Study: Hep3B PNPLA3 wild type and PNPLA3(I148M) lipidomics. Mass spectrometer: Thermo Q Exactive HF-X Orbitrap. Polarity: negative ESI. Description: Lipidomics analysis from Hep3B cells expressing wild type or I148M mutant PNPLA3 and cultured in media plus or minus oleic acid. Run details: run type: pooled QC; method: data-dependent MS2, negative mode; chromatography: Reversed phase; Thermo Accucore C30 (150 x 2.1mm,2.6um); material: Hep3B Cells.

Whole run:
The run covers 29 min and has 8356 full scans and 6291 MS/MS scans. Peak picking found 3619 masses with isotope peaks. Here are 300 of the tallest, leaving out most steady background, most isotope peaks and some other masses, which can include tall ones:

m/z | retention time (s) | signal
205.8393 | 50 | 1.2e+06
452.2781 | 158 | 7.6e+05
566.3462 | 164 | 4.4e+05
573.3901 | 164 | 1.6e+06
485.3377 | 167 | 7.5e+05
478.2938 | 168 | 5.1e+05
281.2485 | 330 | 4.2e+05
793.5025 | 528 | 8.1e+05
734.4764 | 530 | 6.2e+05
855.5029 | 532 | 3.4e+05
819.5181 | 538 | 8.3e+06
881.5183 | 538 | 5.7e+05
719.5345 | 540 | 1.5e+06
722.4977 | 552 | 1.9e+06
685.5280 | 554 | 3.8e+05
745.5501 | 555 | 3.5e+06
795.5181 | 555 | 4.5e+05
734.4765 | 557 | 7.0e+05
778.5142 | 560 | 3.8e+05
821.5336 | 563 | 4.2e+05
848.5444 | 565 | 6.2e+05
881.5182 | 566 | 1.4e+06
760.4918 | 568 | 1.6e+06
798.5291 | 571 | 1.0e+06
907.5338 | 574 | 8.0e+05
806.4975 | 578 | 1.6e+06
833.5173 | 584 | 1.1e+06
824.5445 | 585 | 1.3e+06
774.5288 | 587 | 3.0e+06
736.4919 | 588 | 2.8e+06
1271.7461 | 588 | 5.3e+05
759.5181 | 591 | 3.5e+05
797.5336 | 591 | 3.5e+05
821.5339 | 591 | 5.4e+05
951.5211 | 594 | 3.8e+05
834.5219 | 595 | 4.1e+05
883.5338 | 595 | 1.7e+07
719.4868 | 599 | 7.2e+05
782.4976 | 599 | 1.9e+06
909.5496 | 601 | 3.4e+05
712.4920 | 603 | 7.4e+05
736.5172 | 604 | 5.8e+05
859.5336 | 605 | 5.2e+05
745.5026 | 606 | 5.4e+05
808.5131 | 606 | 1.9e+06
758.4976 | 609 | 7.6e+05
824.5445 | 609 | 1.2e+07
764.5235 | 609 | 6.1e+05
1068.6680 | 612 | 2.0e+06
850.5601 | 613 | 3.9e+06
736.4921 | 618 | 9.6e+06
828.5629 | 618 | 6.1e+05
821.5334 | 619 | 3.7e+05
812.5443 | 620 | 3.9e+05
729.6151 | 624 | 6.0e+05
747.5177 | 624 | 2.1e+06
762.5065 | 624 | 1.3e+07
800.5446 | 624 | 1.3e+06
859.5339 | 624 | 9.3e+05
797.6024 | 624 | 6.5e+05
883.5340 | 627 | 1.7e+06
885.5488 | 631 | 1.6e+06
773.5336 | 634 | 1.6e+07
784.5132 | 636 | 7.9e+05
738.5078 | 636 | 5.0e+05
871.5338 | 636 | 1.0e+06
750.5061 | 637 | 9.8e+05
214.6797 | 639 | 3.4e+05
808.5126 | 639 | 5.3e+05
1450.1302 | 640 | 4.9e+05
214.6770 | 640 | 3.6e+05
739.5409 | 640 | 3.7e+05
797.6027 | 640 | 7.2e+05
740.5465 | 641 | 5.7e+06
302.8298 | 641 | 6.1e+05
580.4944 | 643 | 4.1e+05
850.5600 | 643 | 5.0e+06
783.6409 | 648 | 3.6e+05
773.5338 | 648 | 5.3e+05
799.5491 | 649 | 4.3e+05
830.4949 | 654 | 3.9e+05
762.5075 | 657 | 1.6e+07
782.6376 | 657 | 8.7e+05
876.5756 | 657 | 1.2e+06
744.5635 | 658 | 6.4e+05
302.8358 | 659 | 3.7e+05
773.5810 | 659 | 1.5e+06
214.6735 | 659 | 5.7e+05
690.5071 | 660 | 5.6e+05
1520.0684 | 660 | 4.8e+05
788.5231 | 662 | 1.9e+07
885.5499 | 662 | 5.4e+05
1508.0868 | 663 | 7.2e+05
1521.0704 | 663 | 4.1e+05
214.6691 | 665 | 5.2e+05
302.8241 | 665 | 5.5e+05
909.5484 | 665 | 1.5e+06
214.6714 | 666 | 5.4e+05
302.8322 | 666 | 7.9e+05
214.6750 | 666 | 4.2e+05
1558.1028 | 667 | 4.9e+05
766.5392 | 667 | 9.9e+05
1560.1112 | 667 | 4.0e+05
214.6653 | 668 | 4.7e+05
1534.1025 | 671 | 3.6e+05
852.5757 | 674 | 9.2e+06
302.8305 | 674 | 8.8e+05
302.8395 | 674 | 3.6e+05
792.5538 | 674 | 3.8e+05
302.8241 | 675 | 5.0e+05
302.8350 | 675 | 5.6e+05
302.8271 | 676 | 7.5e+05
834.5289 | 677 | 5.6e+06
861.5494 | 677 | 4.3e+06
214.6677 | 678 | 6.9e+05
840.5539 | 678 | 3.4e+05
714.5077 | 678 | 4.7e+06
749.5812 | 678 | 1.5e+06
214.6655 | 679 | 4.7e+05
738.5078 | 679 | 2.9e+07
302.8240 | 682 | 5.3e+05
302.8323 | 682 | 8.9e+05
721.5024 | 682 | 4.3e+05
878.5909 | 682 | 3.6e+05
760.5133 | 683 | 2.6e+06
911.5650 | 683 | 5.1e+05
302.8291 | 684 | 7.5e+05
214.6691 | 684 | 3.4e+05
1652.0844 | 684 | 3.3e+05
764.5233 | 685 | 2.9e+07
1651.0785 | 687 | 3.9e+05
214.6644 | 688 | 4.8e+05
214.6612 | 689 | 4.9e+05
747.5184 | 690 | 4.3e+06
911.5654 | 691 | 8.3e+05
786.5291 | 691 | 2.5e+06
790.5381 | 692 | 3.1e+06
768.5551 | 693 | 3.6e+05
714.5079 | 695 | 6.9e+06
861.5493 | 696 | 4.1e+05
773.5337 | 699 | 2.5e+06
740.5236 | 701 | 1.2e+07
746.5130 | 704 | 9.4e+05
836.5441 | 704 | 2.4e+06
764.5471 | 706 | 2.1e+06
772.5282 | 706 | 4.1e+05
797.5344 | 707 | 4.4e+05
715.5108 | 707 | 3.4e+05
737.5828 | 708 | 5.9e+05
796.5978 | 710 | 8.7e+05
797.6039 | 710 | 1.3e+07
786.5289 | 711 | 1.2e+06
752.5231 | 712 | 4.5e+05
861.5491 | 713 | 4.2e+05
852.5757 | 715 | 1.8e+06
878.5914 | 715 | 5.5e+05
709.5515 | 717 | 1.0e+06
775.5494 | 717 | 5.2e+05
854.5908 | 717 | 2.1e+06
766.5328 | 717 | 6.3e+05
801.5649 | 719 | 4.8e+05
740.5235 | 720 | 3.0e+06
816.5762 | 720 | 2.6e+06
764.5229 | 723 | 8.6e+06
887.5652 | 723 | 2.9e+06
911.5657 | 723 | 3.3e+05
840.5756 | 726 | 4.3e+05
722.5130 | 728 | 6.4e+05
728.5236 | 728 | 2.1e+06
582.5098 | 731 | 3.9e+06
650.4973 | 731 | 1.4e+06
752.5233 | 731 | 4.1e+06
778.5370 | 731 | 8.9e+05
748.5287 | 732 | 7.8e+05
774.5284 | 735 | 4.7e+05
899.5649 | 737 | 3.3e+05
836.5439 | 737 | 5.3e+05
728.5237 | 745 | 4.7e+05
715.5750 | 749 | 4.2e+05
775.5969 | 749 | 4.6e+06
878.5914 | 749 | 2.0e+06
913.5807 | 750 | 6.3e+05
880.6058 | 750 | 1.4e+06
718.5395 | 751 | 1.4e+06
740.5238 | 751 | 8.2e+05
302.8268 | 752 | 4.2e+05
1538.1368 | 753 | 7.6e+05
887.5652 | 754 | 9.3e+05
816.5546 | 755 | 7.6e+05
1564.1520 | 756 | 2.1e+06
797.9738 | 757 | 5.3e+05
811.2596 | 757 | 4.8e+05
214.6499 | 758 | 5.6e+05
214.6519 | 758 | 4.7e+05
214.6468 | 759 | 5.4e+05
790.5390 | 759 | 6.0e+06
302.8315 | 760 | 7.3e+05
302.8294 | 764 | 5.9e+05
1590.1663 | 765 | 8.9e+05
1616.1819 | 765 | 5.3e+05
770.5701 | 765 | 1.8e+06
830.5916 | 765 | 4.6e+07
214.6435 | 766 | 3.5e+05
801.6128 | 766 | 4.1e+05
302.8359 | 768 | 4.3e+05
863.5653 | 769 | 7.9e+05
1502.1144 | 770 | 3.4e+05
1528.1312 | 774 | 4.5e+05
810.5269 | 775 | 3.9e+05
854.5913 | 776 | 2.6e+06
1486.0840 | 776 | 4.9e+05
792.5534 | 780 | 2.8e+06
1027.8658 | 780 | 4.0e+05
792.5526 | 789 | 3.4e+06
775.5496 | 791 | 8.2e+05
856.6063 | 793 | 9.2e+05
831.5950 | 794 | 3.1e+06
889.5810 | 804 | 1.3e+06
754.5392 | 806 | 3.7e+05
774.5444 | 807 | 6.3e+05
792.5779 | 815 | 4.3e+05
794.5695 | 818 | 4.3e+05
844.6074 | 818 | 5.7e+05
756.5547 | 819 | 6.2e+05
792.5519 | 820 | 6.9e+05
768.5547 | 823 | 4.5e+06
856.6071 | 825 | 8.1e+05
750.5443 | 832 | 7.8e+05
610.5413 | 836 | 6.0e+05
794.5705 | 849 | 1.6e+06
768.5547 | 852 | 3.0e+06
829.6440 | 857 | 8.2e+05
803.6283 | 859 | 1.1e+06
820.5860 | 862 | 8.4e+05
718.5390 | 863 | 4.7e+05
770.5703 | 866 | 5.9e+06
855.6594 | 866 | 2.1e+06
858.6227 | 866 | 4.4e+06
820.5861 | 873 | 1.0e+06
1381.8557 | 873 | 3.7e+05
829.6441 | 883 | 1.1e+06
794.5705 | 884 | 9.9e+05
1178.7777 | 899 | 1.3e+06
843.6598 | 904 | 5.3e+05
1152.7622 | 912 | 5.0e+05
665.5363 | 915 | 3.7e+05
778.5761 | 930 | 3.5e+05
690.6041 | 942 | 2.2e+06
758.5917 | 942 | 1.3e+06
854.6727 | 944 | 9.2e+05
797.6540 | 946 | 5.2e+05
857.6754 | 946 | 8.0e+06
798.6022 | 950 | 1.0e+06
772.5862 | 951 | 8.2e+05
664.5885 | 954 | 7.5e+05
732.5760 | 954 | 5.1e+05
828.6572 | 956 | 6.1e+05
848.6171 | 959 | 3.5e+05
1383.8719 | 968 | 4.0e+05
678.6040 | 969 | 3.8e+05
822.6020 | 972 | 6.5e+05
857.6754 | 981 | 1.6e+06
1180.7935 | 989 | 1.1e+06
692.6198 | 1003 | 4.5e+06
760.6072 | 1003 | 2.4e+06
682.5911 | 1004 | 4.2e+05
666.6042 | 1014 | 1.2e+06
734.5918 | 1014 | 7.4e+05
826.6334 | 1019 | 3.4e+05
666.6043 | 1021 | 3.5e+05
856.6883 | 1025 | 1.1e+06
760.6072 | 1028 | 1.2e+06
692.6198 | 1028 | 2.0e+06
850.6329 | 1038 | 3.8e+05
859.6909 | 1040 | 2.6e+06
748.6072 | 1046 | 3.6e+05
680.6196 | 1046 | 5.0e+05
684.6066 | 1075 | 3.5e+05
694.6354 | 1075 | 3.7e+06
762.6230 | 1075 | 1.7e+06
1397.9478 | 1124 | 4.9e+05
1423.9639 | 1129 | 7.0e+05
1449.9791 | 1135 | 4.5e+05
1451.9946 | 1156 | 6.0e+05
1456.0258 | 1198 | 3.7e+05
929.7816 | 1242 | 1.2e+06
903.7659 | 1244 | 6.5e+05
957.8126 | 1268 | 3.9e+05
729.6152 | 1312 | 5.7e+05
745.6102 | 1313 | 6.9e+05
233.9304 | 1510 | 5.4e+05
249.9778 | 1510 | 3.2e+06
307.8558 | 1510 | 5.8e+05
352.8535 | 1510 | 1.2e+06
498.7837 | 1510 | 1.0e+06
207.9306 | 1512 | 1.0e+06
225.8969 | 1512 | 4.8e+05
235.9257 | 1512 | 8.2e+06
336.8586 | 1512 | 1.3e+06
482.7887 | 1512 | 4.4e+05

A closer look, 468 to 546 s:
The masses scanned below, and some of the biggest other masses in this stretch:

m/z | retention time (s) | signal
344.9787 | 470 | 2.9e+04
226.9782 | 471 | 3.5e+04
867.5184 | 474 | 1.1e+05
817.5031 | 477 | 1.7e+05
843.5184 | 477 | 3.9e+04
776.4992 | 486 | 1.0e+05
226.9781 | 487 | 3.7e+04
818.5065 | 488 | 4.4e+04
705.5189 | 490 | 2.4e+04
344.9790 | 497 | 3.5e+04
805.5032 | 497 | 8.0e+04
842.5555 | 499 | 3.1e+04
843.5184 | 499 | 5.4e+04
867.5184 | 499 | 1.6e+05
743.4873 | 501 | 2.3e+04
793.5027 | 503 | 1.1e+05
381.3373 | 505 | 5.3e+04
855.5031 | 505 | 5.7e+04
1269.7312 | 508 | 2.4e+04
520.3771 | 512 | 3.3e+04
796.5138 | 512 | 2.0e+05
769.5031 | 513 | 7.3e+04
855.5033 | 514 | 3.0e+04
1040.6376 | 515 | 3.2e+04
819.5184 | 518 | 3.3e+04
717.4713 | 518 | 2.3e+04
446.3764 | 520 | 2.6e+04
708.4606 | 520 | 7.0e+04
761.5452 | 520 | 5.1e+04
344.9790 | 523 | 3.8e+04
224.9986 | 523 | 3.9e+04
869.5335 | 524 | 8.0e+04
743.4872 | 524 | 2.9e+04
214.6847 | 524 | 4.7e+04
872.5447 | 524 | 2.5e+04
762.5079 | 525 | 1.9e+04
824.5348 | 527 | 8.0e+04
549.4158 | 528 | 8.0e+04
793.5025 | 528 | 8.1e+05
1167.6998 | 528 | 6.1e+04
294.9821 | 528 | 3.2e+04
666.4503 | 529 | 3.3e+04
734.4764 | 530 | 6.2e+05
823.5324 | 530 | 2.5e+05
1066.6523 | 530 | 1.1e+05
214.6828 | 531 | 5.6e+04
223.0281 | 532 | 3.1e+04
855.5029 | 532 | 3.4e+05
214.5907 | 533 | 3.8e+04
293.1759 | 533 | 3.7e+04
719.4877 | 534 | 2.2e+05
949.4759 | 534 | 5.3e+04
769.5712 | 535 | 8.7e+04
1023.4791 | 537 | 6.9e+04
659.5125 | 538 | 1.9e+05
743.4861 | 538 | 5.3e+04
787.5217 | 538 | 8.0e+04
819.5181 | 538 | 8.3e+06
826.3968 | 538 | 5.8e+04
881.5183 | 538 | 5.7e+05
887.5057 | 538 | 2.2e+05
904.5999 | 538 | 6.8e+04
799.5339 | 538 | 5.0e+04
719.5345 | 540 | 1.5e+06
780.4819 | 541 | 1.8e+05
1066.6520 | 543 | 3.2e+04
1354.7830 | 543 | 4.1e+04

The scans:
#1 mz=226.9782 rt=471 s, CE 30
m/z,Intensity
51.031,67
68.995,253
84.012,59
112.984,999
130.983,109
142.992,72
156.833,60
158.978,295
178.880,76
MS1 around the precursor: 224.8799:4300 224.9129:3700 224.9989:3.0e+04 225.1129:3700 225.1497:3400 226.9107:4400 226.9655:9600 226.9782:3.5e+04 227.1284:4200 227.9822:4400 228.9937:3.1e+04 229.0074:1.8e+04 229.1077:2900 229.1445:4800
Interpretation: Reads as inorganic or metal-containing ion.

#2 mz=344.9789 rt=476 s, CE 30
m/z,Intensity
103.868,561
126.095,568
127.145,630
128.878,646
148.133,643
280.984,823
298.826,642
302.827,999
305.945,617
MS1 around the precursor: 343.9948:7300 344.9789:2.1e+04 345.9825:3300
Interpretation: Reads as inorganic or metal-containing ion.

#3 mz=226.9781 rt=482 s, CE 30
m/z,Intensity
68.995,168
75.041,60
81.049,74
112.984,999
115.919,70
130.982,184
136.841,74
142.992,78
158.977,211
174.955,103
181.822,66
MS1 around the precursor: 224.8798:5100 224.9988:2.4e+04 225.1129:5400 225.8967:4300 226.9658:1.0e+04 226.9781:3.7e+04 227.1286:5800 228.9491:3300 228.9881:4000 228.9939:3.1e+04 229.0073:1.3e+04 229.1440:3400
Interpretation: Reads as inorganic or metal-containing ion.

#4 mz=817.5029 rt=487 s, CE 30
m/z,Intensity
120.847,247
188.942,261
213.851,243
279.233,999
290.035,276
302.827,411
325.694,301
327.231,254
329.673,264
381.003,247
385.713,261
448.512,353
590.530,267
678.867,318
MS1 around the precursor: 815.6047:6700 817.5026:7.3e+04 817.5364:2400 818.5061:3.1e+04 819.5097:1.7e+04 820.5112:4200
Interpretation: Tentative composition C46H74O10P-. Some main peaks are unassigned, so the spectrum may be mixed.

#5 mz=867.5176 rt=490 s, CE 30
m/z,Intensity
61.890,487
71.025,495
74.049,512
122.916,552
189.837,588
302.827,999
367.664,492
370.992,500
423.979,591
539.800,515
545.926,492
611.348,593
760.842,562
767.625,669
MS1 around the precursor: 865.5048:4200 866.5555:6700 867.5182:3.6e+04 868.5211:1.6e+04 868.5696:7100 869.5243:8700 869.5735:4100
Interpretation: Tentative composition C50H76O10P-. A better scan would help confirm this. Some main peaks are unassigned, so the spectrum may be mixed.

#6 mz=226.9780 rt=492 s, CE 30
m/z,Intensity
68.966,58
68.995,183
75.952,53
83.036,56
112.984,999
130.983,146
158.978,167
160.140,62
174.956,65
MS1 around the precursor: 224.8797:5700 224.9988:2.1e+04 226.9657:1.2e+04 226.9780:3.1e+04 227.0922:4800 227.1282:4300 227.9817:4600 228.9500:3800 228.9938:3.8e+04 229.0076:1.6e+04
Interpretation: Reads as inorganic or metal-containing ion. A better scan would help confirm this.

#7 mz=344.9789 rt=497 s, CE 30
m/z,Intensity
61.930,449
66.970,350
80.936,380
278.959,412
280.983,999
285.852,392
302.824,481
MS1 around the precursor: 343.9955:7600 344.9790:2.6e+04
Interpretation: Reads as inorganic or metal-containing ion.

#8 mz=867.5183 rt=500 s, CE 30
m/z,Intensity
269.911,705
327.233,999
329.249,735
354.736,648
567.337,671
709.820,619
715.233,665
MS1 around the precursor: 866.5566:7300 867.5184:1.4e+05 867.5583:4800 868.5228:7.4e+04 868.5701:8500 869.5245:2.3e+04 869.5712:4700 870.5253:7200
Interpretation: Tentative composition C50H76O10P-.

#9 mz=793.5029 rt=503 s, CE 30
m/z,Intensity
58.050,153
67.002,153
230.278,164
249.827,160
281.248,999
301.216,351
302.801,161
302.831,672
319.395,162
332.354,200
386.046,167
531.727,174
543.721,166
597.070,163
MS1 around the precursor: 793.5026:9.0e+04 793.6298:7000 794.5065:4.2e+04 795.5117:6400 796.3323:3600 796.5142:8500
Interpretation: Tentative composition C44H74O10P-. Some main peaks are unassigned, so the spectrum may be mixed.

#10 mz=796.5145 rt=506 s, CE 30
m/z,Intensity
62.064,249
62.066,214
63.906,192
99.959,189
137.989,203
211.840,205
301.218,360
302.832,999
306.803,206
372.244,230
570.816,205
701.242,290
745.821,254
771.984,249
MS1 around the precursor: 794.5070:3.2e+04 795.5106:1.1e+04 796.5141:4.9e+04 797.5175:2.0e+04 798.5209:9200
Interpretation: Tentative composition C43H75NO10P-. A better scan would help confirm this. Some main peaks are unassigned, so the spectrum may be mixed.

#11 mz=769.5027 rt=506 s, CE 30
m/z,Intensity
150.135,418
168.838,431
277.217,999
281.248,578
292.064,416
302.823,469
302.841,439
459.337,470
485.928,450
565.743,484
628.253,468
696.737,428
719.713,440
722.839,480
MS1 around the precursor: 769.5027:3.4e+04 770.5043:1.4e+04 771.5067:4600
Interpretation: Likely formula C42H75O10P ([M-H]-, ion C42H74O10P-). Some main peaks are unassigned, so the spectrum may be mixed.

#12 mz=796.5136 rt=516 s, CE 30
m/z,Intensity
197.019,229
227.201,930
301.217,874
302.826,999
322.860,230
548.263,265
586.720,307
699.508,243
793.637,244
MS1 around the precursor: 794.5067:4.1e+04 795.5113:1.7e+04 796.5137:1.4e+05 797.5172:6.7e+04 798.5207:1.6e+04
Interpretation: Tentative composition C43H75NO10P-.
Peak formulas, by exact mass: m/z 699.508 C42H69NO7-• | m/z 548.263 C25H43NO10P- | m/z 301.217 C20H29O2- | m/z 227.201 C14H27O2-

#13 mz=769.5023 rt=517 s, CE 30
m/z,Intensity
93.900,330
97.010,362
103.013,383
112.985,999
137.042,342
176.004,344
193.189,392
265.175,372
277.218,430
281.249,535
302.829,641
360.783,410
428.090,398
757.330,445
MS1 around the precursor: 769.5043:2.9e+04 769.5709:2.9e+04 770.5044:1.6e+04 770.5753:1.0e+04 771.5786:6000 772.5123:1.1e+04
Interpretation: Tentative composition C42H74O10P-. Some main peaks are unassigned, so the spectrum may be mixed. The spectrum may be mixed.

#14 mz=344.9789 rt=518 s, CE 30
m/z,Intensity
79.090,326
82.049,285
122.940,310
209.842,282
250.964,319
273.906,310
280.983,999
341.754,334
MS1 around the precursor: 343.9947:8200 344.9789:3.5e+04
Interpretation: Reads as inorganic or metal-containing ion.

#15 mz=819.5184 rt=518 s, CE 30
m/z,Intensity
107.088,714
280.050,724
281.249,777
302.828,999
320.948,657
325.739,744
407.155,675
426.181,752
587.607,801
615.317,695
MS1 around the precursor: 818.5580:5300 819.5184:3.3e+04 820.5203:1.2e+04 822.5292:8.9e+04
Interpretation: Ion formula C46H76O10P-; adduct and structure open. A better scan would help confirm this.

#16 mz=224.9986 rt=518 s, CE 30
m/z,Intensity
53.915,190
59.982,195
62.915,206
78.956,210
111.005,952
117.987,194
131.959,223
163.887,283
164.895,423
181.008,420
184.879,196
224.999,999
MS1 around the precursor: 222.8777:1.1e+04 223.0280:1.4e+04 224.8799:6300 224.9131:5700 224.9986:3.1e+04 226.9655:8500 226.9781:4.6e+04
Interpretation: Reads as inorganic or metal-containing ion.

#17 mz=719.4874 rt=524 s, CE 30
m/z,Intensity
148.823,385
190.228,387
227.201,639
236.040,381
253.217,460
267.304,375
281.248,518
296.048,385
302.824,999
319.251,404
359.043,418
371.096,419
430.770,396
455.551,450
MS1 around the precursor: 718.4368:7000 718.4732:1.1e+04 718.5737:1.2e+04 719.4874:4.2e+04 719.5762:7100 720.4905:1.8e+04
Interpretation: Tentative composition C38H72O10P-.

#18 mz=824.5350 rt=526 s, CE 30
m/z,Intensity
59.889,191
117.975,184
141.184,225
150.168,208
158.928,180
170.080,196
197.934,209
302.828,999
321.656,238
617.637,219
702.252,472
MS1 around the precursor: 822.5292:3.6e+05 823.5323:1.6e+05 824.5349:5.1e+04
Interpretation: Tentative composition C45H77NO10P-. What was isolated is the M+2 isotope of that ion.

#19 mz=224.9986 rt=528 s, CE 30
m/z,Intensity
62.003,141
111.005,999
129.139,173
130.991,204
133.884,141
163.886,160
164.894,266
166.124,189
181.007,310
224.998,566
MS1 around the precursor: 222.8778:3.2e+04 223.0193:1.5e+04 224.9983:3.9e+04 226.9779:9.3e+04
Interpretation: Formula: undetermined. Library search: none.

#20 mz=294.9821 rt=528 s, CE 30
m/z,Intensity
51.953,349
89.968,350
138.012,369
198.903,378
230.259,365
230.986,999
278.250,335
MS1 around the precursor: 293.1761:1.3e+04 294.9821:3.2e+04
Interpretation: Reads as inorganic or metal-containing ion.

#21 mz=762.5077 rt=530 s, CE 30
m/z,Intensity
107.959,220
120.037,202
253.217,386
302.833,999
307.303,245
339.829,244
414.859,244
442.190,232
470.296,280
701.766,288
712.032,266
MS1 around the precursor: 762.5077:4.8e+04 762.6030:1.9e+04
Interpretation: Tentative composition C43H73NO8P-. Some main peaks are unassigned, so the spectrum may be mixed.

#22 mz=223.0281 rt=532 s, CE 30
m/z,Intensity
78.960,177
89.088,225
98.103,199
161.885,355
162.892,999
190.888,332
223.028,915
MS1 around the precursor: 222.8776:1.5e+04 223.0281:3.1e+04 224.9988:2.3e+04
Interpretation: Reads as inorganic or metal-containing ion.

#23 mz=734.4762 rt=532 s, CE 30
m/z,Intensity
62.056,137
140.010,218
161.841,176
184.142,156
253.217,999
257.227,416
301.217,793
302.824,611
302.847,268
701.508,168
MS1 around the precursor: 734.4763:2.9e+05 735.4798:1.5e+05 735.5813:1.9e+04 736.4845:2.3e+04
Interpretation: phosphatidylethanolamine; PE 16:1_20:5; C41H70NO8P; [M-H]-.
Peak formulas, by exact mass: m/z 301.217 C20H29O2- | m/z 257.227 C19H29- | m/z 253.217 C16H29O2- | m/z 140.010 C6H4O4-•

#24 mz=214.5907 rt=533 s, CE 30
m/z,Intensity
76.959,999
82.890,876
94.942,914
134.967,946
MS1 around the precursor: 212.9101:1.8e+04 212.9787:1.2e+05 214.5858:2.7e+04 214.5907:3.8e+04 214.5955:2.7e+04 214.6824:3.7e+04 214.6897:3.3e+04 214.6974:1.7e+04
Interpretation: Reads as inorganic or metal-containing ion. The spectrum may be mixed.

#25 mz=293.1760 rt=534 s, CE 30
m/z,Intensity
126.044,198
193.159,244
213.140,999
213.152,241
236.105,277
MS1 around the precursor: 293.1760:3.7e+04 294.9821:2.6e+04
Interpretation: Tentative composition C17H25O4-. Some main peaks are unassigned, so the spectrum may be mixed.

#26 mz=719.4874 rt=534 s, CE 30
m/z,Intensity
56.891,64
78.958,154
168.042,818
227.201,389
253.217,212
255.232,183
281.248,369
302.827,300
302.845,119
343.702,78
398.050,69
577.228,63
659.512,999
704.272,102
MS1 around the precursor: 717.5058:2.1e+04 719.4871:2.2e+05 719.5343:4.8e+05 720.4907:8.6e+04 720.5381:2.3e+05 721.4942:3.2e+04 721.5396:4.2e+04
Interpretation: Ion formula C38H72O10P-; adduct and structure open. Class: Glycerophospholipids. The spectrum may be mixed.
Peak formulas, by exact mass: m/z 281.248 C18H33O2- | m/z 255.232 C16H31O2- | m/z 253.217 C16H29O2- | m/z 227.201 C14H27O2- | m/z 168.042 C8H8O4-•

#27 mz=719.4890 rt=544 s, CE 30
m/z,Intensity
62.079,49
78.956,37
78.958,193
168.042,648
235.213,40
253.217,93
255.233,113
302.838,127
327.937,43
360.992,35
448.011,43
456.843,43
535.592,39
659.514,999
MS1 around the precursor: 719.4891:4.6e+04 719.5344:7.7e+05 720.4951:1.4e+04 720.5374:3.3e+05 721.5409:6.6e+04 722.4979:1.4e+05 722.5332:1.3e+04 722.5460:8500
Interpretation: Tentative composition C38H72O10P-. A better scan would help confirm this. The spectrum may be mixed.

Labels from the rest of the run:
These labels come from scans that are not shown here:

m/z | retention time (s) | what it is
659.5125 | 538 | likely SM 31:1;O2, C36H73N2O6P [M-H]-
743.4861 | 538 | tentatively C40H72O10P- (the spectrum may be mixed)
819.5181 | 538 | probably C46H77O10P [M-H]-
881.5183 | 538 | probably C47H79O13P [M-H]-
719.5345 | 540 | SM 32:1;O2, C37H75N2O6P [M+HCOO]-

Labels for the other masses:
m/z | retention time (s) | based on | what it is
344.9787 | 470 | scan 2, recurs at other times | probably an inorganic or metal-containing ion (perhaps background, or a peak's tail)
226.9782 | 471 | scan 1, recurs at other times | probably an inorganic or metal-containing ion (perhaps background, or a peak's tail)
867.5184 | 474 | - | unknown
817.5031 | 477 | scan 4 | tentatively C46H74O10P- (the spectrum may be mixed)
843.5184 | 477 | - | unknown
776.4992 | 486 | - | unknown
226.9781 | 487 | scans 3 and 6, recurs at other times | probably an inorganic or metal-containing ion (perhaps background, or a peak's tail)
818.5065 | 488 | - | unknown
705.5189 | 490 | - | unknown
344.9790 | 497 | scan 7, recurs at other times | probably an inorganic or metal-containing ion (perhaps background, or a peak's tail)
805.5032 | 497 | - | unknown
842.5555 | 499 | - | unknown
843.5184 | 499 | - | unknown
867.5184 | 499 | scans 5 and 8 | tentatively C50H76O10P- (the spectrum may be mixed)
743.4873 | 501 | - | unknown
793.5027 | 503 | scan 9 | tentatively C44H74O10P- (the spectrum may be mixed)
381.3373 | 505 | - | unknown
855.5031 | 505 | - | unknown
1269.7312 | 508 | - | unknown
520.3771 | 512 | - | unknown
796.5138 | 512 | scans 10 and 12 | tentatively C43H75NO10P- (the spectrum may be mixed)
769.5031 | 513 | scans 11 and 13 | probably C42H75O10P [M-H]- (the spectrum may be mixed)
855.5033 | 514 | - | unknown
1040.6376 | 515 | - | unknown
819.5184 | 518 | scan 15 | probably C46H76O10P-
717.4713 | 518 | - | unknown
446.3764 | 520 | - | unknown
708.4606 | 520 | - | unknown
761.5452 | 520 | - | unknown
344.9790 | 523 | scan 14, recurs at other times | probably an inorganic or metal-containing ion (perhaps background, or a peak's tail)
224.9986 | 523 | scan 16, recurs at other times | probably an inorganic or metal-containing ion (perhaps background, or a peak's tail)
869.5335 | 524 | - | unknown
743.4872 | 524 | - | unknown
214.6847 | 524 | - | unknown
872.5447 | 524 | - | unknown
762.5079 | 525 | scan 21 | tentatively C43H73NO8P- (the spectrum may be mixed)
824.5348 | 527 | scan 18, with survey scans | probably an isotope peak of 823.5324
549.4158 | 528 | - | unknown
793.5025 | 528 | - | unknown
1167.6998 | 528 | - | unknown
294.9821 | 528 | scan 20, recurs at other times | probably an inorganic or metal-containing ion (perhaps background, or a peak's tail)
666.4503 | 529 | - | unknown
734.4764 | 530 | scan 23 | PE 16:1_20:5, C41H70NO8P [M-H]-
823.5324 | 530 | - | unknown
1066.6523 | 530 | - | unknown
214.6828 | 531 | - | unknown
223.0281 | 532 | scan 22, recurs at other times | probably an inorganic or metal-containing ion (perhaps background, or a peak's tail)
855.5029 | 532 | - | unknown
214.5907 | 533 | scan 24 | probably an inorganic or metal-containing ion
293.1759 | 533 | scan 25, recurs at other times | tentatively C17H25O4- (the spectrum may be mixed) (perhaps background, or a peak's tail)
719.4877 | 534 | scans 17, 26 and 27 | tentatively C38H72O10P-
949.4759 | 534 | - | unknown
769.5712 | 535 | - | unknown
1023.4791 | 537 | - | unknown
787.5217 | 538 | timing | probably [M+HCOO+HCOONa]- of the molecule that gives 719.5345 (SM 32:1;O2)
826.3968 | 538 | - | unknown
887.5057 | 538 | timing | probably [M-H+HCOONa]- of the molecule that gives 819.5181 (C46H77O10P)
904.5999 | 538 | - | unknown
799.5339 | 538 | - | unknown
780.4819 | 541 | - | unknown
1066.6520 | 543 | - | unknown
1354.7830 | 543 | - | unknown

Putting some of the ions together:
- At 538 s, 2 masses probably come from one molecule, C46H77O10P: 819.5181 [M-H]- and 887.5057 [M-H+HCOONa]-.
- At 540 s, 2 masses probably come from one molecule, SM 32:1;O2 (C37H75N2O6P): 719.5345 [M+HCOO]- and 787.5217 [M+HCOO+HCOONa]-.